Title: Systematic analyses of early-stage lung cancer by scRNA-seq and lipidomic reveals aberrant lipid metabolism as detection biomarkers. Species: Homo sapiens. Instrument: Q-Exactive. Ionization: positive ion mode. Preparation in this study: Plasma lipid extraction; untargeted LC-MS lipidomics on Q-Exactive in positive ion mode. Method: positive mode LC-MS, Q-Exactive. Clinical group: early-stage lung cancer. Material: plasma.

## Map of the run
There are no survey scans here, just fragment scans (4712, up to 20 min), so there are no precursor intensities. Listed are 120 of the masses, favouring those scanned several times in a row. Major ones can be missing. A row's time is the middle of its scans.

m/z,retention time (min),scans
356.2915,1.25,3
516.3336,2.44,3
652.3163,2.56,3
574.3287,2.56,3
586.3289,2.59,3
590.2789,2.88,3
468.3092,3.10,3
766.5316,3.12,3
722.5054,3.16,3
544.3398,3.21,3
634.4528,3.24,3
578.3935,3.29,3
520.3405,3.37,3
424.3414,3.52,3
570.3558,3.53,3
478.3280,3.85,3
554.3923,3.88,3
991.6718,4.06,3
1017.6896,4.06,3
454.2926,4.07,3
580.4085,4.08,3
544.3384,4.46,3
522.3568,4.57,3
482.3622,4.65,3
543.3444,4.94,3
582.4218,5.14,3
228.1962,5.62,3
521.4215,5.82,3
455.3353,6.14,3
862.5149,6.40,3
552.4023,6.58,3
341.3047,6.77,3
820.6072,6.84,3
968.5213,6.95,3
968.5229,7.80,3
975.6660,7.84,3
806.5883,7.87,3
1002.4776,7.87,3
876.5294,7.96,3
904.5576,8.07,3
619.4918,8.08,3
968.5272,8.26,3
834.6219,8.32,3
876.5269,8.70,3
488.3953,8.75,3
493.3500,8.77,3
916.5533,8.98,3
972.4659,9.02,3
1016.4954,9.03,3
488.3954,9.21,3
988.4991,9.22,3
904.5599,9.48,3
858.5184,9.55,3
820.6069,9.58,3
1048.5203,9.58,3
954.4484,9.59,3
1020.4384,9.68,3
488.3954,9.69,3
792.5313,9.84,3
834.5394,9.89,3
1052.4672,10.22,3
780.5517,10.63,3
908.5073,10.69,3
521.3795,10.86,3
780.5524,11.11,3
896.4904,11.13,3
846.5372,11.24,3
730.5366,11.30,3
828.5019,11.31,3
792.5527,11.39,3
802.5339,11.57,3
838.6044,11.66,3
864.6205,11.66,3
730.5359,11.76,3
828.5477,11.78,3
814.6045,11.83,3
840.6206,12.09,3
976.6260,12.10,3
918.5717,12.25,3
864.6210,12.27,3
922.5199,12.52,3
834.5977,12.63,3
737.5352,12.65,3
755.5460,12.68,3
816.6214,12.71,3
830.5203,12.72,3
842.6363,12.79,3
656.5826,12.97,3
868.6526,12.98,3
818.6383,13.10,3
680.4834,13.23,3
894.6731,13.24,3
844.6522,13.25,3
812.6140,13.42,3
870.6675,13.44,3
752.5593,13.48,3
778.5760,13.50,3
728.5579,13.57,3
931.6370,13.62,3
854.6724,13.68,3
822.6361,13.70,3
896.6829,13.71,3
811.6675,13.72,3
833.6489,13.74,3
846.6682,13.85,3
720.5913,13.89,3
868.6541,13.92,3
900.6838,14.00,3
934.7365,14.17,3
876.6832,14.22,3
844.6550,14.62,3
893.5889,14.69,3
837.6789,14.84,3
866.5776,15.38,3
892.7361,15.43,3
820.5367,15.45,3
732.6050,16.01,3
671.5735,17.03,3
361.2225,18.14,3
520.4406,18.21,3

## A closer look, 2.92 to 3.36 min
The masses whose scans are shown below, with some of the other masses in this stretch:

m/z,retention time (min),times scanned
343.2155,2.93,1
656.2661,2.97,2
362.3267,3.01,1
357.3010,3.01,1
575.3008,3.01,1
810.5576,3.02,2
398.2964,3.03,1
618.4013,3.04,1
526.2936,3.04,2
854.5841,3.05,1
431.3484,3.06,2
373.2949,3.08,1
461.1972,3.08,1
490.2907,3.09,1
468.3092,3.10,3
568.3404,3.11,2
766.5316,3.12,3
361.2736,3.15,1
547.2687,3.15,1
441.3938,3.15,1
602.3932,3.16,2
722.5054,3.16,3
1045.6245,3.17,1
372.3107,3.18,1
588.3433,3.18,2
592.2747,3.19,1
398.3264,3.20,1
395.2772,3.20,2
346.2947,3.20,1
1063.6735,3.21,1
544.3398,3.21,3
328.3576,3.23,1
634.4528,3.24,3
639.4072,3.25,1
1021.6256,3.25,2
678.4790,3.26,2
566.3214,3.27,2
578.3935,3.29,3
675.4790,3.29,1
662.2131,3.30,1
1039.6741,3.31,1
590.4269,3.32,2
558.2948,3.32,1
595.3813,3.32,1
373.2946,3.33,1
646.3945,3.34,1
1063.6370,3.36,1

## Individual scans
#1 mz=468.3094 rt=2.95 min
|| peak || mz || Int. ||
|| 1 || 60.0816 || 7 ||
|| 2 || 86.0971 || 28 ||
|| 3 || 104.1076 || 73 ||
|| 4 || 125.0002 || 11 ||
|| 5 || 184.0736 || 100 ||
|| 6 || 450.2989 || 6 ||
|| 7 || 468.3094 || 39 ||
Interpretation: lysophosphatidylcholine; LPC 14:0; C22H46NO7P; [M+H]+.
Assigned peaks: 60.0816 C3H10N+ | 86.0971 C5H12N+ | 104.1076 C5H14NO+ | 125.0002 C2H6O4P+ | 450.2989 C22H45NO6P+ (H2O lost) | 468.3094 C22H47NO7P+ (precursor)

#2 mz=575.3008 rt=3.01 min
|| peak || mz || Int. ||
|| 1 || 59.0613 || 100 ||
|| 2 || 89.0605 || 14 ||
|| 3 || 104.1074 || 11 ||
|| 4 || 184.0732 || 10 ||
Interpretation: Low-mass fragments fit 104.1074 C5H14NO+, 89.0605 C4H9O2+, 59.0613 C2H7N2+.

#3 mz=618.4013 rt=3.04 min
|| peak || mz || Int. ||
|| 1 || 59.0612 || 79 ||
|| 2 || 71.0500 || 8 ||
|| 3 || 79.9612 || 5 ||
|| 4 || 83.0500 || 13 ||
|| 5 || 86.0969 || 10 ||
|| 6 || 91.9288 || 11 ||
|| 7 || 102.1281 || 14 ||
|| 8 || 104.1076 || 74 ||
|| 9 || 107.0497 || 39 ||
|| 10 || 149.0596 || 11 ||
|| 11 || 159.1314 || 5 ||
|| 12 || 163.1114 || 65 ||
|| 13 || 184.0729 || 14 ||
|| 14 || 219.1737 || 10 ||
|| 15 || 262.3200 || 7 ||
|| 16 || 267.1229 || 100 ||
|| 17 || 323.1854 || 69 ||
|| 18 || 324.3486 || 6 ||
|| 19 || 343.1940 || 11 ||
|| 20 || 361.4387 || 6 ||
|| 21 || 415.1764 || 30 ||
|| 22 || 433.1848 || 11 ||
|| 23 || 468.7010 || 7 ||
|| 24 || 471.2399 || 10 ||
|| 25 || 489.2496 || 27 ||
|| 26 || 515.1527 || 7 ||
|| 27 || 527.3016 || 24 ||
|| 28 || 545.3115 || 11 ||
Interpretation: Tentative composition C35H56NO8+.
Assigned peaks: 71.0500 C4H7O+ | 83.0500 C5H7O+ | 107.0497 C7H7O+ | 149.0596 C9H9O2+ | 163.1114 C11H15O+ | 267.1229 C14H19O5+ | 323.1854 C18H27O5+ | 343.1940 C21H27O4+ | 433.1848 C23H29O8+ | 489.2496 C27H37O8+ | 545.3115 C31H45O8+ (C4H11N lost)

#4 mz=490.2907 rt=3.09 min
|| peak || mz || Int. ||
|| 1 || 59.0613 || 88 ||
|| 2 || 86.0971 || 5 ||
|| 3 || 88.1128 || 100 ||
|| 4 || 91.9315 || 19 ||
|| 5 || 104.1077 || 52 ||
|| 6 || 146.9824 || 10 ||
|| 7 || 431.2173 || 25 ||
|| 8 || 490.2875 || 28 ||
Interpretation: Appears at about the same time as scan 1, and the two masses fit one molecule, C22H46NO7P, as [M+H]+ there and [M+Na]+ here. Tentatively the lipid LPC 14:0 (C22H46NO7P, [M+Na]+).
Assigned peaks: 86.0971 C5H12N+ | 88.1128 C5H14N+ | 104.1077 C5H14NO+ | 146.9824 C2H5NaO4P+ | 431.2173 C19H37NaO7P+ (C3H9N lost) | 490.2875 C22H46NNaO7P+ (precursor)

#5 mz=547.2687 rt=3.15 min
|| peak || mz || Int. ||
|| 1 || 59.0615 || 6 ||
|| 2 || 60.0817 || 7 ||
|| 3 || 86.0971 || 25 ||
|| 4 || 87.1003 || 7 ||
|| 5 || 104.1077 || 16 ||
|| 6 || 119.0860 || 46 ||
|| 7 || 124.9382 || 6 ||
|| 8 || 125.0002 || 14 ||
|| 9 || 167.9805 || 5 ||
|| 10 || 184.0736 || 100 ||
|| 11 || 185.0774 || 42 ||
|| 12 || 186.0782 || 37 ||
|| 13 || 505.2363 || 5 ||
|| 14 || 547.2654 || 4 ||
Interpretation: Low-mass fragments fit 119.0860 C9H11+, 104.1077 C5H14NO+, 86.0971 C5H12N+, 60.0817 C3H10N+, 59.0615 C2H7N2+. Often a marker: 104.1077 (choline); isomers are possible.

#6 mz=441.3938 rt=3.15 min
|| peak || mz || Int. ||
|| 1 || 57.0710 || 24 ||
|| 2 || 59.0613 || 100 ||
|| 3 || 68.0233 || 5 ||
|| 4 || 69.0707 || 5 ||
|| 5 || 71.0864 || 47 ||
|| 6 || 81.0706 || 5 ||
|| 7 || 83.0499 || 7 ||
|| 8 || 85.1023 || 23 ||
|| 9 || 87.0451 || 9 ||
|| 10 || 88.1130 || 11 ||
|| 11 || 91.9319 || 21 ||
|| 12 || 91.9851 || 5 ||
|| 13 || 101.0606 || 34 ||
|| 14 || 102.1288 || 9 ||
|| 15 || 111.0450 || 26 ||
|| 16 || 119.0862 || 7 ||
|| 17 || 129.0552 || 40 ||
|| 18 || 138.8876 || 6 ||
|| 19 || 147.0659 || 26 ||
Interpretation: Likely formula C27H52O4 ([M+H]+, ion C27H53O4+). Likely class: Fatty Acyls.
Possible structures for C27H52O4 [M+H]+ (probability): 14% CCCCCCCCCCCCCOC(=O)CCCCC(=O)OCCCCCCCC (in silico) | 86% none of these
Assigned peaks: 57.0710 C4H9+ | 69.0707 C5H9+ | 71.0864 C5H11+ | 81.0706 C6H9+ | 83.0499 C5H7O+ | 85.1023 C6H13+ | 87.0451 C4H7O2+ | 101.0606 C5H9O2+ | 111.0450 C6H7O2+ | 119.0862 C9H11+ | 129.0552 C6H9O3+ | 147.0659 C6H11O4+

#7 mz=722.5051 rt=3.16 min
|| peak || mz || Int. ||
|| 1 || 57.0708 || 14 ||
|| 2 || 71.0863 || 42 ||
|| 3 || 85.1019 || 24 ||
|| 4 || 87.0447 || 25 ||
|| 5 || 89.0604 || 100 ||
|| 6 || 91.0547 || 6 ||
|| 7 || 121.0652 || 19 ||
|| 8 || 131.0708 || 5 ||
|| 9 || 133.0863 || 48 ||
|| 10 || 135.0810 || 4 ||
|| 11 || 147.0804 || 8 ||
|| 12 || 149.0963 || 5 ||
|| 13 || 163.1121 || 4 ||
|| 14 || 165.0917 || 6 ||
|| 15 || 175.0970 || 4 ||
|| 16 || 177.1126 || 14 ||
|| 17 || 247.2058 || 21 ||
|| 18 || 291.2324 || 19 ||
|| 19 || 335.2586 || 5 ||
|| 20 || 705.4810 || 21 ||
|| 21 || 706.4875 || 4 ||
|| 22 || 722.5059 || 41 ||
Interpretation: [M+NH4]+ of C37H68O12; a weak lead is CCCCCCCCCc1ccc(OCCOCCOCCOCCOCCOCCOCCOCCOCCOCCOCCO)cc1 or something close to it. Likely class: Phenol ethers.
Possible structures for C37H68O12 [M+NH4]+ (probability): 37% CCCCCCCCCc1ccc(OCCOCCOCCOCCOCCOCCOCCOCCOCCOCCOCCO)cc1 | 11% CCCCCCC(C)(C)c1ccc(OCCOCCOCCOCCOCCOCCOCCOCCOCCOCCOCCO)cc1 | 6% CCC(C)CCC(CC)c1ccc(OCCOCCOCCOCCOCCOCCOCCOCCOCCOCCOCCO)cc1 | 46% none of these
Assigned peaks: 57.0708 C4H9+ | 71.0863 C5H11+ | 85.1019 C6H13+ | 87.0447 C4H7O2+ | 89.0604 C4H9O2+ | 91.0547 C7H7+ | 121.0652 C8H9O+ | 131.0708 C6H11O3+ | 133.0863 C6H13O3+ | 135.0810 C9H11O+ | 147.0804 C10H11O+ | 149.0963 C10H13O+ | 163.1121 C11H15O+ | 165.0917 C10H13O2+ | 175.0970 C8H15O4+ | 177.1126 C8H17O4+ | 247.2058 C17H27O+ | 291.2324 C19H31O2+ | 335.2586 C21H35O3+ | 705.4810 C37H69O12+ (NH3 lost) | 722.5059 C37H72NO12+ (precursor)

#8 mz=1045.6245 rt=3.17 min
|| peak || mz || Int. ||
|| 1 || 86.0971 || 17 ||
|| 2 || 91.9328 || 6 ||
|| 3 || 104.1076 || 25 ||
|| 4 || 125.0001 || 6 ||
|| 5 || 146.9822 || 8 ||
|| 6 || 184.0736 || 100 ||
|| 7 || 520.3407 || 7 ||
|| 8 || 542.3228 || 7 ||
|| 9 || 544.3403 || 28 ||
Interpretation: Low-mass fragments fit 104.1076 C5H14NO+, 86.0971 C5H12N+. Often a marker: 104.1076 (choline); isomers are possible.

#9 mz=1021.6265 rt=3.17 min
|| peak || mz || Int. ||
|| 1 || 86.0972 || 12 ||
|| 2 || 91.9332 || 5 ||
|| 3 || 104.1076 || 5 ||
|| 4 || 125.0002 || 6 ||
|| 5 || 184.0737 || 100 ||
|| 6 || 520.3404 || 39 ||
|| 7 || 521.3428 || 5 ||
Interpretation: Low-mass fragments fit 104.1076 C5H14NO+, 86.0972 C5H12N+.

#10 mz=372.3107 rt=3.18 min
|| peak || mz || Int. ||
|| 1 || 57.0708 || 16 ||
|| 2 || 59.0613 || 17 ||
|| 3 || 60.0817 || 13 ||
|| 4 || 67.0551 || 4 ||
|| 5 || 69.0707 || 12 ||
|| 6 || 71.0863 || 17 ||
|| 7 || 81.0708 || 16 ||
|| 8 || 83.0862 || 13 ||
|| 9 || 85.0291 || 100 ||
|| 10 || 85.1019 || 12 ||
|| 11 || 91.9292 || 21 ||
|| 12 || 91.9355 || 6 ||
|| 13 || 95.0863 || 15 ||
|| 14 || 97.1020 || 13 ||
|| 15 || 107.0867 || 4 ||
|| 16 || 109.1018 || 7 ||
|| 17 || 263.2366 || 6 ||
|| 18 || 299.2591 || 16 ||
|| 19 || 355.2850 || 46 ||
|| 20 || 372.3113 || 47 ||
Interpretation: Composition C21H42NO4+; not identified further. Likely class: Fatty Acyls.
Assigned peaks: 57.0708 C4H9+ | 60.0817 C3H10N+ | 67.0551 C5H7+ | 69.0707 C5H9+ | 71.0863 C5H11+ | 81.0708 C6H9+ | 83.0862 C6H11+ | 85.0291 C4H5O2+ | 85.1019 C6H13+ | 95.0863 C7H11+ | 97.1020 C7H13+ | 107.0867 C8H11+ | 109.1018 C8H13+ | 263.2366 C18H31O+ | 299.2591 C18H35O3+ (C3H7NO lost) | 355.2850 C21H39O4+ (NH3 lost) | 372.3113 C21H42NO4+ (precursor)

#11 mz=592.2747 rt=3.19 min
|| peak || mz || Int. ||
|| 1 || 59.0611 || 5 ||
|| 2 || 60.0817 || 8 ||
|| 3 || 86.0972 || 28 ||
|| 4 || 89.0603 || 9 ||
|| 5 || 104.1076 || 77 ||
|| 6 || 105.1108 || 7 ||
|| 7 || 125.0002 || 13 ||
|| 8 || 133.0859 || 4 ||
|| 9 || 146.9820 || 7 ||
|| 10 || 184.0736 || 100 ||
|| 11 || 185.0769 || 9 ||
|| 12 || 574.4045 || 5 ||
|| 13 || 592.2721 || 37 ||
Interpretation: Low-mass fragments fit 104.1076 C5H14NO+, 89.0603 C4H9O2+, 86.0972 C5H12N+, 60.0817 C3H10N+. Often a marker: 104.1076 (choline); isomers are possible.

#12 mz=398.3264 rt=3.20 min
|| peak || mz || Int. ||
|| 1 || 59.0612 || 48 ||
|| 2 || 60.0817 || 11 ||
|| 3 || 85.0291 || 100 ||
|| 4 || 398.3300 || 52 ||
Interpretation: Composition C23H44NO4+; not identified further. Likely class: Fatty Acyls.
Assigned peaks: 60.0817 C3H10N+ | 85.0291 C4H5O2+ | 398.3300 C23H44NO4+ (precursor)

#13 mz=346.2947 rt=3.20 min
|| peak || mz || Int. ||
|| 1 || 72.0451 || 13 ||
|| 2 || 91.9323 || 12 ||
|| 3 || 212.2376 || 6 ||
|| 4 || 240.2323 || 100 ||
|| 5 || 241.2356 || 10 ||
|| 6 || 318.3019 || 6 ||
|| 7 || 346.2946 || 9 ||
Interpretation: Likely formula C19H39NO4 ([M+H]+, ion C19H40NO4+).
Assigned peaks: 72.0451 C3H6NO+ | 212.2376 C14H30N+ | 240.2323 C15H30NO+ | 318.3019 C18H40NO3+ (CO lost) | 346.2946 C19H40NO4+ (precursor)

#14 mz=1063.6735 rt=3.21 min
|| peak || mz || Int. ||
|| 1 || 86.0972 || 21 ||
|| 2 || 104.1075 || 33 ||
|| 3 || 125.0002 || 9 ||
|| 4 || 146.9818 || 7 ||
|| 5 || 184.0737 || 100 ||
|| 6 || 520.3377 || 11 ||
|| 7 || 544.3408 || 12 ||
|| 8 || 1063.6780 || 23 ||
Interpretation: Low-mass fragments fit 104.1075 C5H14NO+, 86.0972 C5H12N+. Often a marker: 104.1075 (choline); isomers are possible.

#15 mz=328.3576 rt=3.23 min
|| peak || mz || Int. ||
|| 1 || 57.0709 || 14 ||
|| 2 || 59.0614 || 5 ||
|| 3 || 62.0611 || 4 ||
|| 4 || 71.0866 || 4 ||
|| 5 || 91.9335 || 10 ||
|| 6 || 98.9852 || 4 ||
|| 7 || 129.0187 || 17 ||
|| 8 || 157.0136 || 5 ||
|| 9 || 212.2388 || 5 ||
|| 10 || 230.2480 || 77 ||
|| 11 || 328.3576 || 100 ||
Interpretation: Likely formula C21H45NO ([M+H]+, ion C21H46NO+). Likely class: Organonitrogen compounds.
Assigned peaks: 57.0709 C4H9+ | 62.0611 C2H8NO+ | 71.0866 C5H11+ | 212.2388 C14H30N+ | 230.2480 C14H32NO+ (C7H14 lost) | 328.3576 C21H46NO+ (precursor)

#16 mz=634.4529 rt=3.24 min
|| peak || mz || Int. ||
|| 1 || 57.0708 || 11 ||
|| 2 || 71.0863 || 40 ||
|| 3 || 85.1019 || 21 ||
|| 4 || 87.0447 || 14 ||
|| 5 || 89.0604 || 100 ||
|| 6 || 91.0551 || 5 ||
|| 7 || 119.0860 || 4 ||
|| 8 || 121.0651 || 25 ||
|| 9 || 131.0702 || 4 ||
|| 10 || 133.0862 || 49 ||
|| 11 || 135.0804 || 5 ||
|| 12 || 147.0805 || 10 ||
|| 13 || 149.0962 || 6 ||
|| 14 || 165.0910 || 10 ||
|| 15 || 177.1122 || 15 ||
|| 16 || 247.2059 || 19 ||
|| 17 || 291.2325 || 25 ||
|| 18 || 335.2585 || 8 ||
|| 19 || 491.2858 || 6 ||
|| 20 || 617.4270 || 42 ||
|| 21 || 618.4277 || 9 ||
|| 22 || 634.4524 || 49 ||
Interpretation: Neutral formula C33H60O10 ([M+NH4]+); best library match Nonoxynol-9, SMILES C(COCCOCCOCCOCCOCCOCCOCCOCCO)Oc1ccc(CCCCCCCCC)cc1. (Benzenoids > Phenol ethers).
Assigned peaks: 57.0708 C4H9+ from *CCCC | 71.0863 C5H11+ from *CCCCC | 85.1019 C6H13+ from *CCCCCC | 87.0447 C4H7O2+ | 89.0604 C4H9O2+ from *CCOCCO | 91.0551 C7H7+ benzyl/tropylium | 119.0860 C9H11+ | 121.0651 C8H9O+ | 131.0702 C6H11O3+ | 133.0862 C6H13O3+ from *CCOCCOCCO | 135.0804 C9H11O+ | 147.0805 C10H11O+ | 149.0962 C10H13O+ | 165.0910 C10H13O2+ | 177.1122 C8H17O4+ from *CCOCCOCCOCCO | 247.2059 C17H27O+ from *CCOc1ccc(CCCCCCCCC)cc1 | 291.2325 C19H31O2+ from *CCOCCOc1ccc(CCCCCCCCC)cc1 | 335.2585 C21H35O3+ from *CCOCCOCCOc1ccc(CCCCCCCCC)cc1 | 491.2858 C24H43O10+ from *c1ccc(OCCOCCOCCOCCOCCOCCOCCOCCOCCO)cc1 | 617.4270 C33H61O10+ (NH3 lost) | 634.4524 C33H64NO10+ (precursor)

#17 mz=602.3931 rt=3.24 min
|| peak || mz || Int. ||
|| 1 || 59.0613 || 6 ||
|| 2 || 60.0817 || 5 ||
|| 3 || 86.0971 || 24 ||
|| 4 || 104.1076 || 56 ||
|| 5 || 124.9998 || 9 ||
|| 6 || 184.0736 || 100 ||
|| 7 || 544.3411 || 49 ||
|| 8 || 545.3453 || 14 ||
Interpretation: Low-mass fragments fit 104.1076 C5H14NO+, 86.0971 C5H12N+, 60.0817 C3H10N+, 59.0613 C2H7N2+. Often a marker: 104.1076 (choline); isomers are possible.

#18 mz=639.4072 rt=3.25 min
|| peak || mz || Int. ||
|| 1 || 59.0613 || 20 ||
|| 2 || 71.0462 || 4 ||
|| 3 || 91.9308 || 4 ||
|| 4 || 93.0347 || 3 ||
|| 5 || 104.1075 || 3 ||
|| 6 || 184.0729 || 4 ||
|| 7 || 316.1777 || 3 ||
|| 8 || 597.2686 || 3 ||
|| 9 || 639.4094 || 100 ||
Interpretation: Comes out with scan 16, and the two masses fit one molecule, C33H60O10, as [M+NH4]+ there and [M+Na]+ here. So this ion is probably C33H60NaO10+.

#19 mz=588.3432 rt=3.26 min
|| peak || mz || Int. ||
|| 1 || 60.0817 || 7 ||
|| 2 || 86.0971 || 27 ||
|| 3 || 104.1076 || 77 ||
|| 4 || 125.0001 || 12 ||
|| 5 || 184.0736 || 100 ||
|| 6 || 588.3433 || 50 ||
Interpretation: Low-mass fragments fit 104.1076 C5H14NO+, 86.0971 C5H12N+, 60.0817 C3H10N+. Often a marker: 104.1076 (choline); isomers are possible.

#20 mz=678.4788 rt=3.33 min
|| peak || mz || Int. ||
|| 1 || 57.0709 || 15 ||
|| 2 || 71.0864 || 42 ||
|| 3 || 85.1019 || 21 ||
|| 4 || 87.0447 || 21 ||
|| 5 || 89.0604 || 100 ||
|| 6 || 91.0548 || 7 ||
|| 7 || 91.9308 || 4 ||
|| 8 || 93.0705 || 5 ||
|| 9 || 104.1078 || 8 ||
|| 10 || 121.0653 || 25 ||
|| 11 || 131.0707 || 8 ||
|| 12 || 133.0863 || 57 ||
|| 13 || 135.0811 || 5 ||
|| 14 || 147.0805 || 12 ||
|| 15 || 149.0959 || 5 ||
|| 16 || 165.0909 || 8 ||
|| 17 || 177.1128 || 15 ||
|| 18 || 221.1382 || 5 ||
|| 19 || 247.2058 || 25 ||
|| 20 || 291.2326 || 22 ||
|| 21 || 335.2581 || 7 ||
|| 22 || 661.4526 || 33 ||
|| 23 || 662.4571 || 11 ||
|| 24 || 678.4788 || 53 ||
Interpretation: Composition C35H68NO11+; not identified further. Likely class: Phenol ethers.
Assigned peaks: 57.0709 C4H9+ | 71.0864 C5H11+ | 85.1019 C6H13+ | 87.0447 C4H7O2+ | 89.0604 C4H9O2+ | 91.0548 C7H7+ | 93.0705 C7H9+ | 121.0653 C8H9O+ | 131.0707 C6H11O3+ | 133.0863 C6H13O3+ | 135.0811 C9H11O+ | 147.0805 C10H11O+ | 149.0959 C10H13O+ | 165.0909 C10H13O2+ | 177.1128 C8H17O4+ | 221.1382 C10H21O5+ | 247.2058 C17H27O+ | 291.2326 C19H31O2+ | 335.2581 C21H35O3+ | 661.4526 C35H65O11+ (NH3 lost) | 678.4788 C35H68NO11+ (precursor)

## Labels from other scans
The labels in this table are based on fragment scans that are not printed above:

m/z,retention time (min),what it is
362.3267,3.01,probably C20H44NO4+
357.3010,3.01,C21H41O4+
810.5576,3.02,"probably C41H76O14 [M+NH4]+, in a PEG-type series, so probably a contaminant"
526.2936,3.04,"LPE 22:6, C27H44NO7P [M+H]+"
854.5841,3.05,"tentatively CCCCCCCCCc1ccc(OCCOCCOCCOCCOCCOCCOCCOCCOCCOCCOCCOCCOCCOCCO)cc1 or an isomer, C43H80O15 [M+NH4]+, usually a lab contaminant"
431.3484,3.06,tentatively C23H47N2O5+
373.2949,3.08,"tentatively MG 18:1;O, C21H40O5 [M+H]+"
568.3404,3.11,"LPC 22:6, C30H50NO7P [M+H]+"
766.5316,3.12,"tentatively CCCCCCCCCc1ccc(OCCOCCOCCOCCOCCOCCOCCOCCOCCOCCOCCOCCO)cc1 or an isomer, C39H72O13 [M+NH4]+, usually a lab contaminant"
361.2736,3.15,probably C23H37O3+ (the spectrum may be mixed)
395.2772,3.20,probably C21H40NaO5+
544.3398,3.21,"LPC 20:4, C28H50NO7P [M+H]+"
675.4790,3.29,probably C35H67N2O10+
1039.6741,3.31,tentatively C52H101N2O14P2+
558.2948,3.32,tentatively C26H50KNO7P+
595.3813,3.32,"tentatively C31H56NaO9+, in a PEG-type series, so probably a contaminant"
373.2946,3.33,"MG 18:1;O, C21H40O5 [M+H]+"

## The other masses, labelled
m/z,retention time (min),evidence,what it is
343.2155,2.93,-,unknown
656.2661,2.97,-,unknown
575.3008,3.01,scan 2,unknown
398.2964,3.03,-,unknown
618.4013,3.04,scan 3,tentatively C35H56NO8+
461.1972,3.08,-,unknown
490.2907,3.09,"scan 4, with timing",probably [M+Na]+ of the molecule that gives 468.3092 (LPC 14:0)
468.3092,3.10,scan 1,"LPC 14:0, C22H46NO7P [M+H]+"
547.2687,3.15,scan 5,unknown
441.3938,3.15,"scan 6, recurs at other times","probably C27H52O4 [M+H]+ (perhaps background, or a peak's tail)"
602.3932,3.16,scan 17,unknown
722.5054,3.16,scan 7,"tentatively CCCCCCCCCc1ccc(OCCOCCOCCOCCOCCOCCOCCOCCOCCOCCOCCO)cc1 or an isomer, C37H68O12 [M+NH4]+, usually a lab contaminant"
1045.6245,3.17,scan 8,unknown
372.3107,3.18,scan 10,C21H42NO4+
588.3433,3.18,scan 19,unknown
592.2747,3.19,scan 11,unknown
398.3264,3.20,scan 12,C23H44NO4+
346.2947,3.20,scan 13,probably C19H39NO4 [M+H]+
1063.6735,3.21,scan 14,unknown
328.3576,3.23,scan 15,probably C21H45NO [M+H]+
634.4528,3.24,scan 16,"putatively Nonoxynol-9, C33H60O10 [M+NH4]+, usually a lab contaminant"
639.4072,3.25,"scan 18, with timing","probably [M+Na]+ of the molecule that gives 634.4528 (putatively Nonoxynol-9), usually a lab contaminant"
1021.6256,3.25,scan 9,unknown
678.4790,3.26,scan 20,"C35H68NO11+, in a PEG-type series, so probably a contaminant"
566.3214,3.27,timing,probably [M+Na]+ of the molecule that gives 544.3398 (LPC 20:4)
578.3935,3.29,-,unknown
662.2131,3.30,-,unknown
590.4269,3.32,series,"probably an ethoxylated polymer, one of a series with steps of C2H4O"
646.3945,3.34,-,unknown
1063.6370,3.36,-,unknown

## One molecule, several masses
- At 3.10 min, 2 masses probably come from one molecule, LPC 14:0 (C22H46NO7P): 468.3092 [M+H]+ and 490.2907 [M+Na]+.
- At 3.21 min, 2 masses probably come from one molecule, LPC 20:4 (C28H50NO7P): 544.3398 [M+H]+ and 566.3214 [M+Na]+.
- At 3.24 min, 2 masses probably come from one molecule, putatively Nonoxynol-9 (C33H60O10), usually a lab contaminant: 634.4528 [M+NH4]+ and 639.4072 [M+Na]+.